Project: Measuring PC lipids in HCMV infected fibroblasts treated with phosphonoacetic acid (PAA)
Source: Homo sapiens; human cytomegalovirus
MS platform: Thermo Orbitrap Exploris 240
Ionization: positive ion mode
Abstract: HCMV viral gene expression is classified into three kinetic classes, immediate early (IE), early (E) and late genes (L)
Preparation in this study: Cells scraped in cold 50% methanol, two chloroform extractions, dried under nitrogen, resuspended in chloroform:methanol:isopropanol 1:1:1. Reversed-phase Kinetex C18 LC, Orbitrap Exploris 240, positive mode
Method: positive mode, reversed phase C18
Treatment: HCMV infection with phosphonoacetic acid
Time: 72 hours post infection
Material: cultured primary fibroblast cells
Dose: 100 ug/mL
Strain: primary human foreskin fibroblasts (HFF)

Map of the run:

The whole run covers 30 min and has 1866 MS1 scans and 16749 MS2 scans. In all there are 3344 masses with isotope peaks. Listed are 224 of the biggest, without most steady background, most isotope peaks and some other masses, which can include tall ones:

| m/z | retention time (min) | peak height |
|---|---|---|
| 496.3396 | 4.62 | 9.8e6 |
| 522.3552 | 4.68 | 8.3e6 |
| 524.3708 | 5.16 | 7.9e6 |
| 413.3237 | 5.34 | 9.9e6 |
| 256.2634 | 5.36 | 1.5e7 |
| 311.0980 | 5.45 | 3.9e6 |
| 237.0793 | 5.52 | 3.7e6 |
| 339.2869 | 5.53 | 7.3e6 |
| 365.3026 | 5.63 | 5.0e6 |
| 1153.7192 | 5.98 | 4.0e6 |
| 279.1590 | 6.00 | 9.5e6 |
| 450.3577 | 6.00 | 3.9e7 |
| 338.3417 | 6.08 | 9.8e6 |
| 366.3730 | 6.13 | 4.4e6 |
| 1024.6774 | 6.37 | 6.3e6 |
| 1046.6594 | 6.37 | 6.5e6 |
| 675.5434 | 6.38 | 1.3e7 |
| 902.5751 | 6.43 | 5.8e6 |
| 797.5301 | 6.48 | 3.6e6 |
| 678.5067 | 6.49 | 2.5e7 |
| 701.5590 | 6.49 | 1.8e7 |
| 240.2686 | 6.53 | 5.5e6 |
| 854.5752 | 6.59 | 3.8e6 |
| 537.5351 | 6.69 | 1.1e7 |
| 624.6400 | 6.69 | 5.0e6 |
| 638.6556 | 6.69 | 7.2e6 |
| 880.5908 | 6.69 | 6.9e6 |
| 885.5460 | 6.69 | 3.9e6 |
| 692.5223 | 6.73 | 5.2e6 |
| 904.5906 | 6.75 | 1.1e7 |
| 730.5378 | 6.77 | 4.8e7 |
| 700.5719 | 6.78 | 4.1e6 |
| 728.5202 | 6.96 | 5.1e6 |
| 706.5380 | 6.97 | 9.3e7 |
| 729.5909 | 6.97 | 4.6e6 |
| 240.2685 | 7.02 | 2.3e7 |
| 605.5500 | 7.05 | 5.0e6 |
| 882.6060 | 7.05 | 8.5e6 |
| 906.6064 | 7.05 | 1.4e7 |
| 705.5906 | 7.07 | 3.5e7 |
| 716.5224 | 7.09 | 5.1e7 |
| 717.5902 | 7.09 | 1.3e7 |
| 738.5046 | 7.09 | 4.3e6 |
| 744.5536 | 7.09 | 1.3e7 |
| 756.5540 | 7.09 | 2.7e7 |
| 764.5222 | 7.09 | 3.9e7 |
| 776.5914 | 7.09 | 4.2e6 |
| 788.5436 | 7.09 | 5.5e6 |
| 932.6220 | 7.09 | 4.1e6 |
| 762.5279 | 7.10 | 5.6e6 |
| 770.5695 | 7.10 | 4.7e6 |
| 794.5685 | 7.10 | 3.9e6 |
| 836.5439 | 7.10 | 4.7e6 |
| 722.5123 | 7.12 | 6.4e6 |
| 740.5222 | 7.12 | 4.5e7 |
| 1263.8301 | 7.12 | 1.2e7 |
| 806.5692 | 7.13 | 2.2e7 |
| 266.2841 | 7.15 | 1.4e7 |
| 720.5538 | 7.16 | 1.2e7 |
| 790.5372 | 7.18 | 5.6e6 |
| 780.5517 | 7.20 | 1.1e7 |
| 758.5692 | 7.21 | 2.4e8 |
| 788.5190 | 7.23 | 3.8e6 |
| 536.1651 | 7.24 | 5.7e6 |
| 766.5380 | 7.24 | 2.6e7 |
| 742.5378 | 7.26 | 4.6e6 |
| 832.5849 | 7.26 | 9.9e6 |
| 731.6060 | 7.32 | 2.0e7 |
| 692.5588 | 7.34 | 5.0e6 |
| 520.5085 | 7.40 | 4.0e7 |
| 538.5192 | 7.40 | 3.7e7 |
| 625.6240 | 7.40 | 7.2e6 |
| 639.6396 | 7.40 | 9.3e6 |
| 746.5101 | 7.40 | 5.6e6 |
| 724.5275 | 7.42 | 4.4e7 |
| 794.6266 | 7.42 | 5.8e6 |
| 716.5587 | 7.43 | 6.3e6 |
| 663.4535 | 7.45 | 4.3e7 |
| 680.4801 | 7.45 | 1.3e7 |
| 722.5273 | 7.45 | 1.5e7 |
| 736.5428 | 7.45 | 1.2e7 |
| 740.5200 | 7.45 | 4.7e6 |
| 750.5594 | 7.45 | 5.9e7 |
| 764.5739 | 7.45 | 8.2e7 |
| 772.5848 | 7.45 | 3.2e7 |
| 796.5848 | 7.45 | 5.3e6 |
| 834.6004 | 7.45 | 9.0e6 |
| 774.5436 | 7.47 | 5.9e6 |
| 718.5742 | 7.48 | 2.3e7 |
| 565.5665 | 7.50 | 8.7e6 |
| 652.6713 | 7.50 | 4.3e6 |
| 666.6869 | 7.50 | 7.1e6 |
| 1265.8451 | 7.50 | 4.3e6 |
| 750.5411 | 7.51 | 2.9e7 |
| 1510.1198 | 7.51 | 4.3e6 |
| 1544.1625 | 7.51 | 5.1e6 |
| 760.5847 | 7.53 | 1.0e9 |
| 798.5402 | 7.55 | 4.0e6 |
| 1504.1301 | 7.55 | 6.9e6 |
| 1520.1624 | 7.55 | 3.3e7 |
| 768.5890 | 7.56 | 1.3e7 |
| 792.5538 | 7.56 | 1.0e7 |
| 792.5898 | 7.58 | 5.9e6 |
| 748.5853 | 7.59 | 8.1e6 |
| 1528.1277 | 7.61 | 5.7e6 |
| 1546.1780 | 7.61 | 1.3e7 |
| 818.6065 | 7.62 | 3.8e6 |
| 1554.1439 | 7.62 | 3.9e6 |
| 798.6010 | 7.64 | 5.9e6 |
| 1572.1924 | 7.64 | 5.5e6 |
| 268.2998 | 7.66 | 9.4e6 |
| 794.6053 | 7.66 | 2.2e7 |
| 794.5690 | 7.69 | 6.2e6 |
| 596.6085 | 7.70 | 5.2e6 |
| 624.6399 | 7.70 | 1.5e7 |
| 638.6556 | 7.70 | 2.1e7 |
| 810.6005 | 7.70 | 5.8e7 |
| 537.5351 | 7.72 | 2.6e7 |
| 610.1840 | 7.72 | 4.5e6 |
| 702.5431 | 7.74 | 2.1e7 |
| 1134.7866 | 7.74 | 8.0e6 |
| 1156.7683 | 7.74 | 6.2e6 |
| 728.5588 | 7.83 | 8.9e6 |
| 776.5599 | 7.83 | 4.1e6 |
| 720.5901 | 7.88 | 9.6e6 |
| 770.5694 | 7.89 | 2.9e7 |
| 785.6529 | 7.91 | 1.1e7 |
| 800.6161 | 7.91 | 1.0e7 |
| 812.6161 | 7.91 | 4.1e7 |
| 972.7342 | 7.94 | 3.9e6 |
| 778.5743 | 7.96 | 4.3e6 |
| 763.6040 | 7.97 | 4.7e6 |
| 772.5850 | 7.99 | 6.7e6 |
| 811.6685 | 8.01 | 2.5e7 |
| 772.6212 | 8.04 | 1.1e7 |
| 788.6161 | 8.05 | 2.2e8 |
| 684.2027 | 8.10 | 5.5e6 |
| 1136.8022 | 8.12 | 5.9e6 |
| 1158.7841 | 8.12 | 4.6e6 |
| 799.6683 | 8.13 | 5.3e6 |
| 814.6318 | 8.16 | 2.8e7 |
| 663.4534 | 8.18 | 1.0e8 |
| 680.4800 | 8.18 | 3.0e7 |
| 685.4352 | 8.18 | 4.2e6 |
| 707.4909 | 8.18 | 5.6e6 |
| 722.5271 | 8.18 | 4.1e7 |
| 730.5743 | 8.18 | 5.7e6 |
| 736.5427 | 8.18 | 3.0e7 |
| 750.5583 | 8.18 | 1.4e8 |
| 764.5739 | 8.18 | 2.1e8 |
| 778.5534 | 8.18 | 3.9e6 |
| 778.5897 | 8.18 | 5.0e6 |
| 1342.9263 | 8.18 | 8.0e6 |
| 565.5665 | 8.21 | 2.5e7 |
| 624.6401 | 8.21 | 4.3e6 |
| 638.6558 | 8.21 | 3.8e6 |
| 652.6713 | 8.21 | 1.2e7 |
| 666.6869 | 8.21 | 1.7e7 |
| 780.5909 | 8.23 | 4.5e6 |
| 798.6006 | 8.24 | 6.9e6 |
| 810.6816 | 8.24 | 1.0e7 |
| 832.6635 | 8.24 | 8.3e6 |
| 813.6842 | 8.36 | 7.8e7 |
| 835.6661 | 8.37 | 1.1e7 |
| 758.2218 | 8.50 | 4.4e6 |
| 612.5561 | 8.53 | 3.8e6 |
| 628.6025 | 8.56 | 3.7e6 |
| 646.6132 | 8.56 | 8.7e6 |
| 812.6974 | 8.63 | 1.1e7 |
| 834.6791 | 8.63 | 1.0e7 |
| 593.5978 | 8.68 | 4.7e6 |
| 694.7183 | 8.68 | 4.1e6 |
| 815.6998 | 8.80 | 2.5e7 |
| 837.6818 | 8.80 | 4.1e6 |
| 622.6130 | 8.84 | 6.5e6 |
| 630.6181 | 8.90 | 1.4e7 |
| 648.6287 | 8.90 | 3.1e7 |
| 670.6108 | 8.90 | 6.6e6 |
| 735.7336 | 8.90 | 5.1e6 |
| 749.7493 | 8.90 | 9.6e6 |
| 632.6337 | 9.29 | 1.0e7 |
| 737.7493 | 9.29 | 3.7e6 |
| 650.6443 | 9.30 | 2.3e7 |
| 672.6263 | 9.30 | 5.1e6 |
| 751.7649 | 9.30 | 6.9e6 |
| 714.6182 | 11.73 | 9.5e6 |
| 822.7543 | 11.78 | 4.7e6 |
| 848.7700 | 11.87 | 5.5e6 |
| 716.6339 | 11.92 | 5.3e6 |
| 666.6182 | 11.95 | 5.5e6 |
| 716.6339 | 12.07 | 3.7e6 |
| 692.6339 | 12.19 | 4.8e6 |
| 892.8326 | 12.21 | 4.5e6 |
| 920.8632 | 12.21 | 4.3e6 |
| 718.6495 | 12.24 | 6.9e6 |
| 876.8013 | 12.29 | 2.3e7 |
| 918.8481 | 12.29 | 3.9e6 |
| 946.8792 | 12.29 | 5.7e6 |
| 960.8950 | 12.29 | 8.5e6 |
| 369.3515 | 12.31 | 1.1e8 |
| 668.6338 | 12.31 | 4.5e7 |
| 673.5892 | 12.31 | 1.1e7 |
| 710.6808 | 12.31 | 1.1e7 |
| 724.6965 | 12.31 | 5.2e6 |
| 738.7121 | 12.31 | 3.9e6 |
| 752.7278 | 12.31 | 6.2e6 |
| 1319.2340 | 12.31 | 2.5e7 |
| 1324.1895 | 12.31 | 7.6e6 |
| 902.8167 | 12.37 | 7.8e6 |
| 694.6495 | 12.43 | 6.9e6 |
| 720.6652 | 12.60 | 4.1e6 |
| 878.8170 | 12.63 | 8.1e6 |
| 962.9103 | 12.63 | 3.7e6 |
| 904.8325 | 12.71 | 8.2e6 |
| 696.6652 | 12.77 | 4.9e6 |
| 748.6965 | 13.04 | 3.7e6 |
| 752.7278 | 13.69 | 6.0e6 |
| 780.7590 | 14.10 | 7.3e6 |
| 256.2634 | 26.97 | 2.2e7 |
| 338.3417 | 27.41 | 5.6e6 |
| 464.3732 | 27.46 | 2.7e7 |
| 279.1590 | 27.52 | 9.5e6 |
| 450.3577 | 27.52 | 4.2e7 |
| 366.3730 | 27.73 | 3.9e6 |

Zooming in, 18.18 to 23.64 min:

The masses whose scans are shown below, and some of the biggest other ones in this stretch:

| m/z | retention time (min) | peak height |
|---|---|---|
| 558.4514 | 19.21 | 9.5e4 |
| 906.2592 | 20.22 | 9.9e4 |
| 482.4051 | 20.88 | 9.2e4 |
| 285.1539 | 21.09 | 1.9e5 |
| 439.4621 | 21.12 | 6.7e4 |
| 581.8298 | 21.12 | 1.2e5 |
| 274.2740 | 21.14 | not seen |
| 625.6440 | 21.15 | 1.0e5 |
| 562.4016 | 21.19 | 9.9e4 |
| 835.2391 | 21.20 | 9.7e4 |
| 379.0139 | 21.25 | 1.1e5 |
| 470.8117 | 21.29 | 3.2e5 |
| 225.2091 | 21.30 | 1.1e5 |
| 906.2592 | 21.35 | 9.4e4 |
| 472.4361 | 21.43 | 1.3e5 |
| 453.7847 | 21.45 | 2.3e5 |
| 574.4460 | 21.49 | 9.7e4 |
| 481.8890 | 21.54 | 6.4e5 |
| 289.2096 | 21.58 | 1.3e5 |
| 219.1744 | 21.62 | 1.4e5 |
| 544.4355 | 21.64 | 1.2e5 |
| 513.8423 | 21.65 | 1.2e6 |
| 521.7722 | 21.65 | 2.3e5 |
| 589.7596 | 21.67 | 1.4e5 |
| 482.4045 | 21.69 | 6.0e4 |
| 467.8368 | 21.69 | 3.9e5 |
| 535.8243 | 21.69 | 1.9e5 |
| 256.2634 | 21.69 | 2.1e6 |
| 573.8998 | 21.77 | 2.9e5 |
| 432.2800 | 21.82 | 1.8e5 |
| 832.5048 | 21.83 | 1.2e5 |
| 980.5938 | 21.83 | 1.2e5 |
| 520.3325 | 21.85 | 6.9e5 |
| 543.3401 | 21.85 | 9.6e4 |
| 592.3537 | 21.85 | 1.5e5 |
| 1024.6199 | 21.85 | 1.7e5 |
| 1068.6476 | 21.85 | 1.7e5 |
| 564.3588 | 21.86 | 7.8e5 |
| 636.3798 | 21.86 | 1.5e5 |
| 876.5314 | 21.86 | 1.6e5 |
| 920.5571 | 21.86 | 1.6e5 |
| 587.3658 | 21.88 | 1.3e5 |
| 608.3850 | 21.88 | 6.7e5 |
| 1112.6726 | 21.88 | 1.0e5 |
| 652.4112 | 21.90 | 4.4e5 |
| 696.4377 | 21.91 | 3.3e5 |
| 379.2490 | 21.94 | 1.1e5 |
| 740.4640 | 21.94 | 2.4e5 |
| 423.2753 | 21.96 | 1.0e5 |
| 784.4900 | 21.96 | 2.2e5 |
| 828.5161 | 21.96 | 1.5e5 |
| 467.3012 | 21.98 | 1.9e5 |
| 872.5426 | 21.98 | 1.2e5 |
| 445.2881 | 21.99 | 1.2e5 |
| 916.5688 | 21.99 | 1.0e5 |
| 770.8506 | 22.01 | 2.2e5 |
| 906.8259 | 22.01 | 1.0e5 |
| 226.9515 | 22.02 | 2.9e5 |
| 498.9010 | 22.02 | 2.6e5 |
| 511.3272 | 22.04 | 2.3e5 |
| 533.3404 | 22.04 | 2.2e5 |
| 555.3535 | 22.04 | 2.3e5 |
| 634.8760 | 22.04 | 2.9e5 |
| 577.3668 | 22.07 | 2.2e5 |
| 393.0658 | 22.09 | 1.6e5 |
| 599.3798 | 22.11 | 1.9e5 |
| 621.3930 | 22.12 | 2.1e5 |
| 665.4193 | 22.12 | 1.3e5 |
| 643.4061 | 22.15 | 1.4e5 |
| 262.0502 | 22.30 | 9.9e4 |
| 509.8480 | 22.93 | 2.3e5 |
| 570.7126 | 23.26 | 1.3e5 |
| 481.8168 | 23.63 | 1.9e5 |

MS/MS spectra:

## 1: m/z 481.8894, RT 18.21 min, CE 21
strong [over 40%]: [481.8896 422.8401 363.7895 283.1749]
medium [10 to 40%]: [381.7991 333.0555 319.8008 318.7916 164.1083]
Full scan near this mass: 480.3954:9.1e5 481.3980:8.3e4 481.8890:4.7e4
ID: Likely inorganic or metal-containing ion. Estimated probability 0.80. The spectrum may be mixed.

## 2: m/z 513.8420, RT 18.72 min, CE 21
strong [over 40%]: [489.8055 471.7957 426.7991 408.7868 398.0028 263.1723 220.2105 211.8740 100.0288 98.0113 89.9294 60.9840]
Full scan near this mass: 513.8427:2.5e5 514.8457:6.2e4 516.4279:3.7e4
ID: Likely inorganic or metal-containing ion. Estimated probability 0.65.

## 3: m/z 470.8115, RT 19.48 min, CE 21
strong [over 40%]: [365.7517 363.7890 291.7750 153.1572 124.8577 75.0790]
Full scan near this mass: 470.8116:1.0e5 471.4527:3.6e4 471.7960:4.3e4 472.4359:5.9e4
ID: Likely inorganic or metal-containing ion. Estimated probability 0.65.

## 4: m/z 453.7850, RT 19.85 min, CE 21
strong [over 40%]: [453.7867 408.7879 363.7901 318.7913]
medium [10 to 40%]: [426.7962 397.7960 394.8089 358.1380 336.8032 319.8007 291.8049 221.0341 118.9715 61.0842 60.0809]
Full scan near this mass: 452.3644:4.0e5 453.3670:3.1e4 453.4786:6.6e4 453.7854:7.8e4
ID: Likely inorganic or metal-containing ion. Estimated probability 0.80. The spectrum may be mixed.

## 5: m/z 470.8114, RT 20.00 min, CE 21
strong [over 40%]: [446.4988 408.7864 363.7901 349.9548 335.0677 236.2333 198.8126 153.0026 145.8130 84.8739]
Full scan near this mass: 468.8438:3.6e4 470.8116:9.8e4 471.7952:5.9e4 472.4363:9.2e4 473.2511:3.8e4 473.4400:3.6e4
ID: Likely inorganic or metal-containing ion. Estimated probability 0.65.

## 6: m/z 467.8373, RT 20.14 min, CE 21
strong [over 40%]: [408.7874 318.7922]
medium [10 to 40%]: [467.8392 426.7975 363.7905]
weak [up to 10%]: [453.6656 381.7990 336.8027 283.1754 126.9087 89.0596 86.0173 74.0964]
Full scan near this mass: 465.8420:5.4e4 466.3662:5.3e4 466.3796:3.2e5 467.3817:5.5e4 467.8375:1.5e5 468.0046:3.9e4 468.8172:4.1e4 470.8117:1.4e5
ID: Likely inorganic or metal-containing ion. Estimated probability 0.80.

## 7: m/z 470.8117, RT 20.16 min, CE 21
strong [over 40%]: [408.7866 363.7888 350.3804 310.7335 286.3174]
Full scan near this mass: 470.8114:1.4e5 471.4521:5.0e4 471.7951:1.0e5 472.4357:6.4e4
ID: Likely inorganic or metal-containing ion. Estimated probability 0.65.

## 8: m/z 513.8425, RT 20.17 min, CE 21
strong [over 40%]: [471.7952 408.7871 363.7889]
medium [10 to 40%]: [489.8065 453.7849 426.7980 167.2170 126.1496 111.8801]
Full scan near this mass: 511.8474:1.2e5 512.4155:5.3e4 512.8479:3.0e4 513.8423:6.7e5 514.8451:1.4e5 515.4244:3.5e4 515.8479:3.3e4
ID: Likely inorganic or metal-containing ion. Estimated probability 0.80.

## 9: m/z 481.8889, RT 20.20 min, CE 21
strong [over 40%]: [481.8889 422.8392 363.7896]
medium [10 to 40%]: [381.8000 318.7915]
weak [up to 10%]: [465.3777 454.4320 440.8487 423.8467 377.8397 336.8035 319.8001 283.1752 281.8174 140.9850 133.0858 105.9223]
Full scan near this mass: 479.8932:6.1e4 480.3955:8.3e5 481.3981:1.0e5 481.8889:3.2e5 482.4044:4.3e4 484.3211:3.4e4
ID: Likely inorganic or metal-containing ion. Estimated probability 0.80.

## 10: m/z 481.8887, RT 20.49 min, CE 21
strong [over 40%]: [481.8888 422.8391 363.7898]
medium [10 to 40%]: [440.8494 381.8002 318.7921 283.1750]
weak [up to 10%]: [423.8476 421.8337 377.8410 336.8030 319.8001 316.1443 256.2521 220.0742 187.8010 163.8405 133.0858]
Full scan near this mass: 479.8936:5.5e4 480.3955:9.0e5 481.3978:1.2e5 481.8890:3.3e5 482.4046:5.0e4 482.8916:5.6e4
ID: Likely inorganic or metal-containing ion. Estimated probability 0.80.

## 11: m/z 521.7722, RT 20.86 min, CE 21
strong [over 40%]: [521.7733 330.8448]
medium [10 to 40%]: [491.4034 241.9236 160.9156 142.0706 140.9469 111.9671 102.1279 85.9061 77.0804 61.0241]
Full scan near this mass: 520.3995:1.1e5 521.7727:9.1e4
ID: Likely inorganic or metal-containing ion. Estimated probability 0.65.

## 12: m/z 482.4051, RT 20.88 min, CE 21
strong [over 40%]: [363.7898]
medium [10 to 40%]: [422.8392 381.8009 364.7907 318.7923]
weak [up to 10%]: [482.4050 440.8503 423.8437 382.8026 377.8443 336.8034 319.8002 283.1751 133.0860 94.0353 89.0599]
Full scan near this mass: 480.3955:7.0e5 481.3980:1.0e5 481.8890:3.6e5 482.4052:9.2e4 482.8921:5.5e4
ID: Best ion formula, uncertain: C25H56NO7+. The call may need more than this one scan. Much of the strong signal is not assigned to this ion. The spectrum may be mixed.

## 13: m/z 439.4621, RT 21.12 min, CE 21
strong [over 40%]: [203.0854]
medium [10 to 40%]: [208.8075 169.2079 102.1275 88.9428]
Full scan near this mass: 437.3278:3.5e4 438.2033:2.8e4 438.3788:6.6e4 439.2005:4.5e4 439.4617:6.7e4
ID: Tentative formulas, best first: C28H59N2O+, score 0.22.

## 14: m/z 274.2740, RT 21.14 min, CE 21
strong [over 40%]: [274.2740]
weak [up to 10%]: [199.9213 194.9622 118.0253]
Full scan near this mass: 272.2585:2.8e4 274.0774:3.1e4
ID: Best ion formula, uncertain: C16H36NO2+.

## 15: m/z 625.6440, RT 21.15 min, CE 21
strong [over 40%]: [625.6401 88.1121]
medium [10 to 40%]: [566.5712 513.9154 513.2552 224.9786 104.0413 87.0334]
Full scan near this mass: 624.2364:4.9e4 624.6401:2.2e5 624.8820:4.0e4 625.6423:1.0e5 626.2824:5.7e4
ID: Precursor loses C3H9N to 566.5712.

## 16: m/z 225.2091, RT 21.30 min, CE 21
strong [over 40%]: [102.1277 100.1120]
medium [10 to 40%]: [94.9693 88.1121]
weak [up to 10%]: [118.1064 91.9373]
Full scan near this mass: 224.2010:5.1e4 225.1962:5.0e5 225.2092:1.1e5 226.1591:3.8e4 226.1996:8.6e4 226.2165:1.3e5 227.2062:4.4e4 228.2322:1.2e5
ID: Not annotated. The spectrum may be mixed.

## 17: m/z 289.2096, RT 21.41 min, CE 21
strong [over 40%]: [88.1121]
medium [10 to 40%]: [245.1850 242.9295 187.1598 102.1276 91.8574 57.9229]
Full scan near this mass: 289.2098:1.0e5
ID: No annotation.

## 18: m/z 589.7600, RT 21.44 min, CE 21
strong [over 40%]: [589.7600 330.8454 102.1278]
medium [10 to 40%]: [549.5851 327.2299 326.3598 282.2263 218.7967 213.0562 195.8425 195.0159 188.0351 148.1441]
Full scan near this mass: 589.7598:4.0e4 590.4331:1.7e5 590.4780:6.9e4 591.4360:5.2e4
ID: Not annotated. The spectrum may be mixed.

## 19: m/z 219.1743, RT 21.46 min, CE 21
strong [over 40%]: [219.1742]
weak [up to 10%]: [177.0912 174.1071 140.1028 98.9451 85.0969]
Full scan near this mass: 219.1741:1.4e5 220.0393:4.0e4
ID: Best ion formula, uncertain: C15H23O+.

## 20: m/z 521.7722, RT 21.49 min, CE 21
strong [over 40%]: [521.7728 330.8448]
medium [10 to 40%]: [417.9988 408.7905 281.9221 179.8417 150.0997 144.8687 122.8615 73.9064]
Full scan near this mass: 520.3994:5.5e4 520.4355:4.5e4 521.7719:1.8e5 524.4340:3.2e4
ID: Likely inorganic or metal-containing ion. Estimated probability 0.65.

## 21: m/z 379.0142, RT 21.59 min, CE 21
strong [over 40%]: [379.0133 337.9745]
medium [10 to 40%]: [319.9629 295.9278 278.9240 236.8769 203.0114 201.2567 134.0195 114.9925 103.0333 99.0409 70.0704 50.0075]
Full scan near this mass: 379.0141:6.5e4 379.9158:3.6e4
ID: Likely inorganic or metal-containing ion. A better scan would help confirm this. Estimated probability 0.78.

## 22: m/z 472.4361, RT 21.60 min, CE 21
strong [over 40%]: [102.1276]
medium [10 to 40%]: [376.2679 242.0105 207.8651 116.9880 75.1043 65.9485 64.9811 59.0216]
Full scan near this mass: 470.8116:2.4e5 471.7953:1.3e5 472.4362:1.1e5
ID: Best ion formula, uncertain: C28H58NO4+. A better scan would help confirm this. Much of the strong signal is not assigned to this ion. The spectrum may be mixed.

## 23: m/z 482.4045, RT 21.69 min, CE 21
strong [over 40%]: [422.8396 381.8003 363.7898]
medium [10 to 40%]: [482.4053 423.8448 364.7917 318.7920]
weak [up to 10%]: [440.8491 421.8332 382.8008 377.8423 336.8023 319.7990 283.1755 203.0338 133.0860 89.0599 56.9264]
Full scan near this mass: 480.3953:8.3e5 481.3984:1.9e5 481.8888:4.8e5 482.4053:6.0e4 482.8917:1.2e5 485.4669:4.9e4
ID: Best ion formula, uncertain: C25H56NO7+. The call may need more than this one scan. Much of the strong signal is not assigned to this ion. The spectrum may be mixed.

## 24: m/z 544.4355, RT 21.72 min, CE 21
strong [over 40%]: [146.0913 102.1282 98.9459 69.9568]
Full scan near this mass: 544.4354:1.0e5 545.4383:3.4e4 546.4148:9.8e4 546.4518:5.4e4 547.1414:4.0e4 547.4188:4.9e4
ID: Best ion formula, uncertain: C34H58NO4+.

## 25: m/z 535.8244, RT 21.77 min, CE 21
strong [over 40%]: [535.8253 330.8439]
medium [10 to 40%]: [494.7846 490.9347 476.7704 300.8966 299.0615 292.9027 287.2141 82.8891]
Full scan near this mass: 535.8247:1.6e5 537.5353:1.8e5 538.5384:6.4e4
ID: Likely inorganic or metal-containing ion. Estimated probability 0.65.

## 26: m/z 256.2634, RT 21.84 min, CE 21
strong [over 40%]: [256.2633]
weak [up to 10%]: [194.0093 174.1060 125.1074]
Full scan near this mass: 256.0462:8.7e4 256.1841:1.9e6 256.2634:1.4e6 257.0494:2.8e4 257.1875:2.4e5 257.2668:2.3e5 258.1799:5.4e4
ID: Ion formula C16H34NO+; adduct and structure open. Possibly formed in the source. The spectrum may be mixed.

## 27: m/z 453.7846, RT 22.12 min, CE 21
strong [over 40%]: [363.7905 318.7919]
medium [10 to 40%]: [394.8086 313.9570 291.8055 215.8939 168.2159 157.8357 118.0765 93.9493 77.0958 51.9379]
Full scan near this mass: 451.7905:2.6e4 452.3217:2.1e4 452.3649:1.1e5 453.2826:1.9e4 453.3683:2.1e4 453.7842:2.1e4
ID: Likely inorganic or metal-containing ion. Estimated probability 0.65. The spectrum may be mixed.

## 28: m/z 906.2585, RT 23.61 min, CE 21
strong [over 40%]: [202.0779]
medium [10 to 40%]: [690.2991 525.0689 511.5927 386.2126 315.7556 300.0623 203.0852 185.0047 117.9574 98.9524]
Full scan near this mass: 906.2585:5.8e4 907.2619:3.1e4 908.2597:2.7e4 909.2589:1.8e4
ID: Likely siloxane background ion. A better scan would help confirm this. Estimated probability 0.93.

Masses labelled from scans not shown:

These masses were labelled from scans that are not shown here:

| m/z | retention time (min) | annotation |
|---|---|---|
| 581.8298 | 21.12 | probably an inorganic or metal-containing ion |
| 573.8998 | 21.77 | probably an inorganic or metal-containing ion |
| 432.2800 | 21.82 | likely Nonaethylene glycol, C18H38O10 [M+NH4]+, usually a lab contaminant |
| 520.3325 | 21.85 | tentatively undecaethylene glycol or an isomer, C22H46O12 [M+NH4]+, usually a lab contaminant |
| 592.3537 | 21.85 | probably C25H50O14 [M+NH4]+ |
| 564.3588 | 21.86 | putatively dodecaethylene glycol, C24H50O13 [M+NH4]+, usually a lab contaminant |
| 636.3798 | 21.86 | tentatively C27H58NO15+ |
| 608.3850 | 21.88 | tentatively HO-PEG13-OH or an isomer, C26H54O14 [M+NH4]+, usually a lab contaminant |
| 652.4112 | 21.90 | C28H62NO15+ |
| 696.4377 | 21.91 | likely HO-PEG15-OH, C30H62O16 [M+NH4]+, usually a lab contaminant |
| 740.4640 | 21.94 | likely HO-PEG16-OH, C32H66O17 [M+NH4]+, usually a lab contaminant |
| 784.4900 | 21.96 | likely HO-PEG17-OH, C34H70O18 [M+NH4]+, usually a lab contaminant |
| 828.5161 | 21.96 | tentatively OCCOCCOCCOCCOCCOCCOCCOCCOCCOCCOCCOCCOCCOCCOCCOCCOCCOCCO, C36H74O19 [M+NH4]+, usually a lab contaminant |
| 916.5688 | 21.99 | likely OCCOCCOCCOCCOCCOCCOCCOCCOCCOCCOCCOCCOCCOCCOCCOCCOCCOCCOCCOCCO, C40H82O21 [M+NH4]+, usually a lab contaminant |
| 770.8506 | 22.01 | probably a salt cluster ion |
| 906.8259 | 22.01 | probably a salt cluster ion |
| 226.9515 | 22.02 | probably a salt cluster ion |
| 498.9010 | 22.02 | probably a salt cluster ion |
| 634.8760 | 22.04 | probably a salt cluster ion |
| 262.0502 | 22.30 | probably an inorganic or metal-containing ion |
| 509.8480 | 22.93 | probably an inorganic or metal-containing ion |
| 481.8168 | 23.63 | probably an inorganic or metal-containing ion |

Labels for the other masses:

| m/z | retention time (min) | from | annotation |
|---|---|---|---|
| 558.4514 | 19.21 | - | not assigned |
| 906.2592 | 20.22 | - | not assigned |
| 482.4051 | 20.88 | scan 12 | tentatively C25H56NO7+ (the spectrum may be mixed) |
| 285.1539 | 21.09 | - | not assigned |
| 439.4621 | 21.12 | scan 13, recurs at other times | not assigned (perhaps background, or a peak's tail) |
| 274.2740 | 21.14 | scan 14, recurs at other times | tentatively C16H36NO2+ (not in the survey scan, so doubtful) (perhaps background, or a peak's tail) |
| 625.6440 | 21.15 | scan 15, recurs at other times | not assigned (perhaps background, or a peak's tail) |
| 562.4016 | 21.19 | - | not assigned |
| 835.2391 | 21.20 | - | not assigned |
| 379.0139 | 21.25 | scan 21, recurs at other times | probably an inorganic or metal-containing ion (perhaps background, or a peak's tail) |
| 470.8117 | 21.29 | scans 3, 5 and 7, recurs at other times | probably an inorganic or metal-containing ion (perhaps background, or a peak's tail) |
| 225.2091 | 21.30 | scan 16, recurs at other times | not assigned (perhaps background, or a peak's tail) |
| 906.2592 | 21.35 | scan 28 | probably a siloxane background ion |
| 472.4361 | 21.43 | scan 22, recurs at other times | tentatively C28H58NO4+ (the spectrum may be mixed) (perhaps background, or a peak's tail) |
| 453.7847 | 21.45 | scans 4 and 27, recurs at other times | probably an inorganic or metal-containing ion (perhaps background, or a peak's tail) |
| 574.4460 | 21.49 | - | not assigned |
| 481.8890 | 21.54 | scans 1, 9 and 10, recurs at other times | probably an inorganic or metal-containing ion (perhaps background, or a peak's tail) |
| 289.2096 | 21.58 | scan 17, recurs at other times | not assigned (perhaps background, or a peak's tail) |
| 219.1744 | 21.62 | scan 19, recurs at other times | tentatively C15H23O+ (perhaps background, or a peak's tail) |
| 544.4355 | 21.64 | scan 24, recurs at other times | tentatively C34H58NO4+ (perhaps background, or a peak's tail) |
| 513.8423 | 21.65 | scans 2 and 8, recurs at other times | probably an inorganic or metal-containing ion (perhaps background, or a peak's tail) |
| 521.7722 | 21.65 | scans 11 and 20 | probably an inorganic or metal-containing ion |
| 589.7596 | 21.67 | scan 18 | not assigned |
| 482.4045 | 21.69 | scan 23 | tentatively C25H56NO7+ (the spectrum may be mixed) |
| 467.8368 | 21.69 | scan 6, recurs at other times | probably an inorganic or metal-containing ion (perhaps background, or a peak's tail) |
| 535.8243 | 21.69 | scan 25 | probably an inorganic or metal-containing ion |
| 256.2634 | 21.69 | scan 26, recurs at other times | probably C16H34NO+ (the spectrum may be mixed) (perhaps background, or a peak's tail) |
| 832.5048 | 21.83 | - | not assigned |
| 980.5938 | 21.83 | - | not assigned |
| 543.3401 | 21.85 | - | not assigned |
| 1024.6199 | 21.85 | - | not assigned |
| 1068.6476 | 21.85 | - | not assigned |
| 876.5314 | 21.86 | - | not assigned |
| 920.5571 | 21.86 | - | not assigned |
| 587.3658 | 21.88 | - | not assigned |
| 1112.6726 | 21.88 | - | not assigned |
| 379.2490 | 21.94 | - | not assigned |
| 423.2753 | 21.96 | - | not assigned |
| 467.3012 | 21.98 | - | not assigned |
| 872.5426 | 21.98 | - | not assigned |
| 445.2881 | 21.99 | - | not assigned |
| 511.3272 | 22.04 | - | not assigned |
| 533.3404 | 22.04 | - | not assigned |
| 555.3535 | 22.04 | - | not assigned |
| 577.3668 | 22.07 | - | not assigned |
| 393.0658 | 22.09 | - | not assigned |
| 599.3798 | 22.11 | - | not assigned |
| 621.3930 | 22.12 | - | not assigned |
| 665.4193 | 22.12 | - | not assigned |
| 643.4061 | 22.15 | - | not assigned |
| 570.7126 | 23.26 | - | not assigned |